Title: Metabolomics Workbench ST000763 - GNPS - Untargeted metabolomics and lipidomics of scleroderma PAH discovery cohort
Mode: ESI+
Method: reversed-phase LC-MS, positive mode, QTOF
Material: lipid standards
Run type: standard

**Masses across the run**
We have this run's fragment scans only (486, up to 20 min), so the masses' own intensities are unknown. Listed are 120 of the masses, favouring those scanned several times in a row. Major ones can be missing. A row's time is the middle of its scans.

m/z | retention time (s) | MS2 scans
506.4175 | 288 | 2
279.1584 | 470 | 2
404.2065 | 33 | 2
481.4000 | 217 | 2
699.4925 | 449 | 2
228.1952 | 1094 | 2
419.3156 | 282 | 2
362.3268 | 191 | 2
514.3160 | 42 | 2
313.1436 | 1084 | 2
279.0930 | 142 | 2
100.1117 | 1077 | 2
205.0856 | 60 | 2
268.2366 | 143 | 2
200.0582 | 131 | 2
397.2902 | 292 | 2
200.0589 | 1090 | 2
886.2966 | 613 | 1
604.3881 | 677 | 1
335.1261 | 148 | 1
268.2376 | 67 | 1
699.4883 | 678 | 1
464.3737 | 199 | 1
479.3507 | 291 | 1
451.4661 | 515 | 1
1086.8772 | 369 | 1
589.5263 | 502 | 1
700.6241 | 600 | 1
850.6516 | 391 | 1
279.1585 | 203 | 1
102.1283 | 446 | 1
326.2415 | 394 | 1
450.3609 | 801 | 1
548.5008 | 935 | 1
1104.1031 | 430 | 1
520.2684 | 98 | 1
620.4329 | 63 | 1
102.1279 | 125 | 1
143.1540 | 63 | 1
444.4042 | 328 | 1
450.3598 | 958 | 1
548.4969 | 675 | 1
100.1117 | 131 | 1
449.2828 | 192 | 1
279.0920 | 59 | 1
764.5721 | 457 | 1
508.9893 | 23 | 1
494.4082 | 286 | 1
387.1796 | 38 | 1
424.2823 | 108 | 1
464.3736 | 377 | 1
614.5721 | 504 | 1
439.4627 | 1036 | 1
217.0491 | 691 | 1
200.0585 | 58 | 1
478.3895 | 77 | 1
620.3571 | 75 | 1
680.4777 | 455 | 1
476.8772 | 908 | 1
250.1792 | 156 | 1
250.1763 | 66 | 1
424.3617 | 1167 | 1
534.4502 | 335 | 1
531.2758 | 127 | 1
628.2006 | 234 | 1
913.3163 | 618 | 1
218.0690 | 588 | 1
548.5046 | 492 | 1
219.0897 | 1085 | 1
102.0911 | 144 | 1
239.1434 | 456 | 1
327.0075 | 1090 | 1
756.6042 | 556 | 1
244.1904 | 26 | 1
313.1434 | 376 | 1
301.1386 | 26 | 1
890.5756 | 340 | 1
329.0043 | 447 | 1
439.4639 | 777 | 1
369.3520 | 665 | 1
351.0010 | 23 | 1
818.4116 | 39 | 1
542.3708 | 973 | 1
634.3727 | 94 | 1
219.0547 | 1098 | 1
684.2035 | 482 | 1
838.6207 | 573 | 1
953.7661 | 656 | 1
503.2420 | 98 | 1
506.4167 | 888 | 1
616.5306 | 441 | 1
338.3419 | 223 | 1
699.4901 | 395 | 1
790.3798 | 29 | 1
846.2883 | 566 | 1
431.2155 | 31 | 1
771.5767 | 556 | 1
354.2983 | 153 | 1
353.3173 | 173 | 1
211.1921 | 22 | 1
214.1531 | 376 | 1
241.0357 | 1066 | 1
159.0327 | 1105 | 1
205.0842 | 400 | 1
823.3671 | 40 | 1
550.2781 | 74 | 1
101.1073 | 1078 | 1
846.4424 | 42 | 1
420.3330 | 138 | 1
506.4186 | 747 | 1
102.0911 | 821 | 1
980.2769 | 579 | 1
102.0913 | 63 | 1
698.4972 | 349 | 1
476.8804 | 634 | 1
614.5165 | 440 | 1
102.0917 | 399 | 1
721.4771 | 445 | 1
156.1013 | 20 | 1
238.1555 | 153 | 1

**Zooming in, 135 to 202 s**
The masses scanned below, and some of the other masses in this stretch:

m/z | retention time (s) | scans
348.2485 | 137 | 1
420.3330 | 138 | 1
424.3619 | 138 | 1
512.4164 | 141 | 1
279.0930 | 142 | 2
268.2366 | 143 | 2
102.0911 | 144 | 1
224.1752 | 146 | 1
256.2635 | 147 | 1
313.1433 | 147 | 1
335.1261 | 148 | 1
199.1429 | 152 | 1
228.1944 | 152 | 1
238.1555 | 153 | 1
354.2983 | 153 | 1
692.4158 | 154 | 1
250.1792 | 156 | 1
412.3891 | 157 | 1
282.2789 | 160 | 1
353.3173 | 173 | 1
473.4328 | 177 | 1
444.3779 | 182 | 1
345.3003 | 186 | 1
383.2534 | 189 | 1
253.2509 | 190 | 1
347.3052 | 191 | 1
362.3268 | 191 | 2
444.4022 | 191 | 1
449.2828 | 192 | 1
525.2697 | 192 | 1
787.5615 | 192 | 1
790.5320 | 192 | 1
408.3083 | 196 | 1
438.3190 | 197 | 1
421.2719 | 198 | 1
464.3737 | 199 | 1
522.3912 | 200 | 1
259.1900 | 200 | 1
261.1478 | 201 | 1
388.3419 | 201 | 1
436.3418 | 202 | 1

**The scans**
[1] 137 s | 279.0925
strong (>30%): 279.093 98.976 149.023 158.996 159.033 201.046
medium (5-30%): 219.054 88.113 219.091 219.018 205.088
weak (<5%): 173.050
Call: Likely metal adduct ion. Estimated probability 0.56.

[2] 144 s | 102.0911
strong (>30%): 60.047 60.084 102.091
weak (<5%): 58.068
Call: Tentative composition C5H12NO+.

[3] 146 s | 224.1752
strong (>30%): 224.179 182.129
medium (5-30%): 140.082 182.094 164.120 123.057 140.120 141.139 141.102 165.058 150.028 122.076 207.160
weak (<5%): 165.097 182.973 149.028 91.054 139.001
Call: Precursor loses C3H6 to 182.129. Fragments with one fitting formula: 141.139 C8H17N2+, 91.054 C7H7+.

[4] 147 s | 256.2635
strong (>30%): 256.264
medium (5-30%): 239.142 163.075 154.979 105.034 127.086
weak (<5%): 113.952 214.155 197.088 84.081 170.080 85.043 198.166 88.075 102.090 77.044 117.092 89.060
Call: Tentative composition C16H34NO+.

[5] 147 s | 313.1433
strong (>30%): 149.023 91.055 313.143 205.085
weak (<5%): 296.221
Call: Likely Benzyl butyl phthalate, CCCCOC(=O)c1ccccc1C(=O)OCc1ccccc1 or a close isomer (C19H20O4, [M+H]+). Estimated probability 0.81.
Possible structures for C19H20O4 [M+H]+ (probability):
- Benzyl butyl phthalate, CCCCOC(=O)c1ccccc1C(=O)OCc1ccccc1 (0.45)
- none of these (0.55)
Annotated peaks:
- 313.143 precursor
- 205.085 C12H13O3+ loss of C7H8O
- 149.023 C8H5O3+ loss of C11H16O
- 91.055 C7H7+

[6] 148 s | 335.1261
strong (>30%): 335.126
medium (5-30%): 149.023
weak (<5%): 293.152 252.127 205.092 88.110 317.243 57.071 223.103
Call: Appears at about the same time as scan 5, and together they fit one molecule, C19H20O4, as [M+H]+ there and [M+Na]+ here. Likely Benzyl butyl phthalate, CCCCOC(=O)c1ccccc1C(=O)OCc1ccccc1 or a close isomer (C19H20O4, [M+Na]+). Another ion of the same compound would help confirm this. Estimated probability 0.80.
Annotated peaks:
- 335.126 precursor
- 149.023 C8H5O3+ loss of C11H15NaO
- 57.071 C4H9+

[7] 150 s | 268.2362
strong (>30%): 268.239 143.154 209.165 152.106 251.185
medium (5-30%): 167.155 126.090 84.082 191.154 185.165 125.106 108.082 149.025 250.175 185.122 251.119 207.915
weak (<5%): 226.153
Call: Fragments with one fitting formula: 143.154 C8H19N2+.

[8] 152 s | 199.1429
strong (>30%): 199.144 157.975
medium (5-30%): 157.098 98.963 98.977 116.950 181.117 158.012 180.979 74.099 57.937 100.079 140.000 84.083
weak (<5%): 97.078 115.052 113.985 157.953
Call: Tentative composition C10H19N2O2+. The call may need more than this one scan.

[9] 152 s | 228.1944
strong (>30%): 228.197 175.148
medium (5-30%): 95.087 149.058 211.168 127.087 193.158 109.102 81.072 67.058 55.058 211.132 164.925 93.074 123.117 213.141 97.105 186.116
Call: Tentative composition C13H26NO2+. A better scan would help confirm this.

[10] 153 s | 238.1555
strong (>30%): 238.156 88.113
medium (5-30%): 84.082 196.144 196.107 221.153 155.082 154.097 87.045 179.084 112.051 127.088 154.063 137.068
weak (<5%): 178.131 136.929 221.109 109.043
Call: Tentative composition C12H20N3O2+. A better scan would help confirm this. Estimated probability 0.72.
Annotated peaks:
- 238.156 precursor
- 221.153 C12H19N3O+•
- 196.144 C10H18N3O+ loss of C2H2O
- 155.082 C7H11N2O2+ loss of C5H9N
- 154.097 C7H12N3O+ loss of C5H8O
- 127.088 C6H11N2O+ loss of C6H9NO
- 112.051 C4H6N3O+ loss of C8H14O
- 88.113 C5H14N+ loss of C7H6N2O2

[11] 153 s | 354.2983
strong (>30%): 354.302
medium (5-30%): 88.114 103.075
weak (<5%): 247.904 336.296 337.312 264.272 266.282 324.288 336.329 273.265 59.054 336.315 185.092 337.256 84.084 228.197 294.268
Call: Precursor loses CH2O to 324.288.

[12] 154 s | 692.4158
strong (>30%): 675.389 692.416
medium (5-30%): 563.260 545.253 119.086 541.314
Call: Precursor loses NH3 to 675.389. Fragments with one fitting formula: 119.086 C9H11+.

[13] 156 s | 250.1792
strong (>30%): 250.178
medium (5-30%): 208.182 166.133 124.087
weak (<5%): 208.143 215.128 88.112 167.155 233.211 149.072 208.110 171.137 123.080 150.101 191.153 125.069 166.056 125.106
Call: Fragments with one fitting formula: 88.112 C5H14N+.

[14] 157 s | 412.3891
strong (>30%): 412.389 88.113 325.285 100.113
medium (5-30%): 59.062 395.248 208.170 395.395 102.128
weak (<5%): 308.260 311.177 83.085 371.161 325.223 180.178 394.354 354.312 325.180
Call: Ion C24H50N3O2+, likely [M+H]+ of C24H49N3O2; structure open. A better scan would help confirm this. Estimated probability 0.74.
Possible structures for C24H49N3O2 [M+H]+ (probability):
- N'-(6-aminohexyl)octadecanediamide, NCCCCCCNC(=O)CCCCCCCCCCCCCCCCC(N)=O (0.34)
- none of these (0.66)
Annotated peaks:
- 412.389 precursor
- 354.312 C20H40N3O2+ loss of C4H10
- 325.285 C19H37N2O2+ loss of C5H13N
- 208.170 C13H22NO+
- 102.128 C6H16N+
- 100.113 C6H14N+
- 88.113 C5H14N+
- 83.085 C6H11+

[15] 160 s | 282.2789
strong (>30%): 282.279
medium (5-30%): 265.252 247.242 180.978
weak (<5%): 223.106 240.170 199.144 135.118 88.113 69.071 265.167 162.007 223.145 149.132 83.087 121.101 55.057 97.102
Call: Composition C18H36NO+; not identified further.

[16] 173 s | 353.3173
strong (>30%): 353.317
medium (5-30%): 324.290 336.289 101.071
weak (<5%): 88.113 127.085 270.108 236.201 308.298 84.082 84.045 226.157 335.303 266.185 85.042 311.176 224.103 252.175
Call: Tentative composition C21H41N2O2+. Estimated probability 0.62.
Annotated peaks:
- 353.317 precursor
- 336.289 C21H38NO2+ loss of NH3
- 324.290 C20H38NO2+ loss of CH3N
- 236.201 C15H26NO+ loss of C6H15NO
- 101.071 C4H9N2O+
- 88.113 C5H14N+
- 84.045 C4H6NO+

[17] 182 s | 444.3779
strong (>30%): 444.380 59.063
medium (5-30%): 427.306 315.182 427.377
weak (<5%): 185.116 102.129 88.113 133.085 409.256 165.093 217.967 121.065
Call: Fragments with one fitting formula: 102.129 C6H16N+, 88.113 C5H14N+.

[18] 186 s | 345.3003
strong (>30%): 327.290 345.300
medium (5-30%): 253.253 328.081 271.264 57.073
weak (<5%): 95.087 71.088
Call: A weak lead: MG 17:0, C20H40O4, [M+H]+. Estimated probability 0.62.
Annotated peaks:
- 345.300 precursor
- 327.290 C20H39O3+ loss of H2O
- 271.264 C17H35O2+ loss of C3H6O2
- 253.253 C17H33O+ loss of C3H8O3
- 95.087 C7H11+

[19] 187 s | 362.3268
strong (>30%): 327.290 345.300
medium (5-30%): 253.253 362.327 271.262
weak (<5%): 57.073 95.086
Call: Probably MG 17:0, C20H40O4, as [M+NH4]+. Estimated probability 0.83.
Annotated peaks:
- 362.327 precursor
- 345.300 C20H41O4+ loss of NH3
- 327.290 C20H39O3+ loss of H2O + NH3
- 271.262 C17H35O2+ loss of C3H9NO2
- 253.253 C17H33O+
- 95.086 C7H11+

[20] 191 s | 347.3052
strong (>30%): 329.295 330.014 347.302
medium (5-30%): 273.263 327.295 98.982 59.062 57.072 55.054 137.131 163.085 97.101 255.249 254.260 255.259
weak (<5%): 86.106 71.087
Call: Precursor loses H2O to 329.295. Fragments with one fitting formula: 97.101 C7H13+, 55.054 C4H7+.

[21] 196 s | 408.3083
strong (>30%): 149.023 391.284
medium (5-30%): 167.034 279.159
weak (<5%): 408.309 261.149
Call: Ion C24H42NO4+, likely [M+NH4]+ of C24H38O4; structure open. Estimated probability 0.87.
Annotated peaks:
- 408.309 precursor
- 391.284 C24H39O4+ loss of NH3
- 279.159 C16H23O4+ loss of C8H19N
- 167.034 C8H7O4+
- 149.023 C8H5O3+

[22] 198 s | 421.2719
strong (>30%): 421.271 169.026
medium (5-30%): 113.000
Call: Candidate ion formulas, none certain: C21H42O6P+, score 0.40.

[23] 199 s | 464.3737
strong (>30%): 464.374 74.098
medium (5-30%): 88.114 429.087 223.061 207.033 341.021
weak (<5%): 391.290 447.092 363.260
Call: Tentative composition C28H50NO4+. A better scan would help confirm this.

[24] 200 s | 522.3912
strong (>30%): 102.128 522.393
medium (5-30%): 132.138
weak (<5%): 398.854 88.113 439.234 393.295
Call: Tentative composition C27H57NO6P+. Estimated probability 0.60.
Annotated peaks:
- 522.393 precursor
- 132.138 C7H18NO+
- 102.128 C6H16N+
- 88.113 C5H14N+

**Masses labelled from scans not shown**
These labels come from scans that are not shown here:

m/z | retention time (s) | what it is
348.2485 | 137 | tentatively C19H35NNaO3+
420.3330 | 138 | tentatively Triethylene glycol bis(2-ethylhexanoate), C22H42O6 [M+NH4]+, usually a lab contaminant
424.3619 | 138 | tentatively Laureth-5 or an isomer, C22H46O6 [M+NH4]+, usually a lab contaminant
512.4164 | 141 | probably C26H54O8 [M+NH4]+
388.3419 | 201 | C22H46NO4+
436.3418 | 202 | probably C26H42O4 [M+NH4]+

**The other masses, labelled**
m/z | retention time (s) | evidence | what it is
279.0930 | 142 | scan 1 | probably a metal adduct ion
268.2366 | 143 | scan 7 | unknown
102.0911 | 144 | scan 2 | tentatively C5H12NO+
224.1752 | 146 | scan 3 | unknown
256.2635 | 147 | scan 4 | tentatively C16H34NO+
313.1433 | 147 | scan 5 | likely Benzyl butyl phthalate or an isomer, C19H20O4 [M+H]+, usually a lab contaminant
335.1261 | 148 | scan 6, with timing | probably [M+Na]+ of the molecule that gives 313.1433 (likely Benzyl butyl phthalate or an isomer), usually a lab contaminant
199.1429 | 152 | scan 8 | tentatively C10H19N2O2+
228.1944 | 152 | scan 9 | tentatively C13H26NO2+
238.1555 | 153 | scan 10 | tentatively C12H20N3O2+
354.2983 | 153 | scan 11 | unknown
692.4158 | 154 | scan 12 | unknown
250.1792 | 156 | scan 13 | unknown
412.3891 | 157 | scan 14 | probably C24H49N3O2 [M+H]+
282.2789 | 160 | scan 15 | probably C18H36NO+
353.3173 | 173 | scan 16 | tentatively C21H41N2O2+
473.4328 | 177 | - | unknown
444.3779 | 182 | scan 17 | unknown
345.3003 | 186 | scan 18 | tentatively MG 17:0, C20H40O4 [M+H]+
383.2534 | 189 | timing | probably [M+K]+ of the molecule that gives 362.3268 (likely MG 17:0)
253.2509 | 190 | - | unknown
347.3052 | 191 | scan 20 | unknown
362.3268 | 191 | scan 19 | likely MG 17:0, C20H40O4 [M+NH4]+
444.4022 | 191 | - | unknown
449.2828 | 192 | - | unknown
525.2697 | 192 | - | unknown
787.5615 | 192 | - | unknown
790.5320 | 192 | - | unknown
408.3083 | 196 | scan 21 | probably C24H38O4 [M+NH4]+
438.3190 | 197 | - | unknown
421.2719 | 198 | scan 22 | unknown
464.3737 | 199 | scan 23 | tentatively C28H50NO4+
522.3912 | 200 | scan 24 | tentatively C27H57NO6P+
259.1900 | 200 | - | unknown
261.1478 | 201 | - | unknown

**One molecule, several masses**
- At 147 s, 2 masses probably come from one molecule, likely Benzyl butyl phthalate or an isomer (C19H20O4), usually a lab contaminant: 313.1433 [M+H]+ and 335.1261 [M+Na]+.
- At 191 s, 2 masses probably come from one molecule, likely MG 17:0 (C20H40O4): 362.3268 [M+NH4]+ and 383.2534 [M+K]+.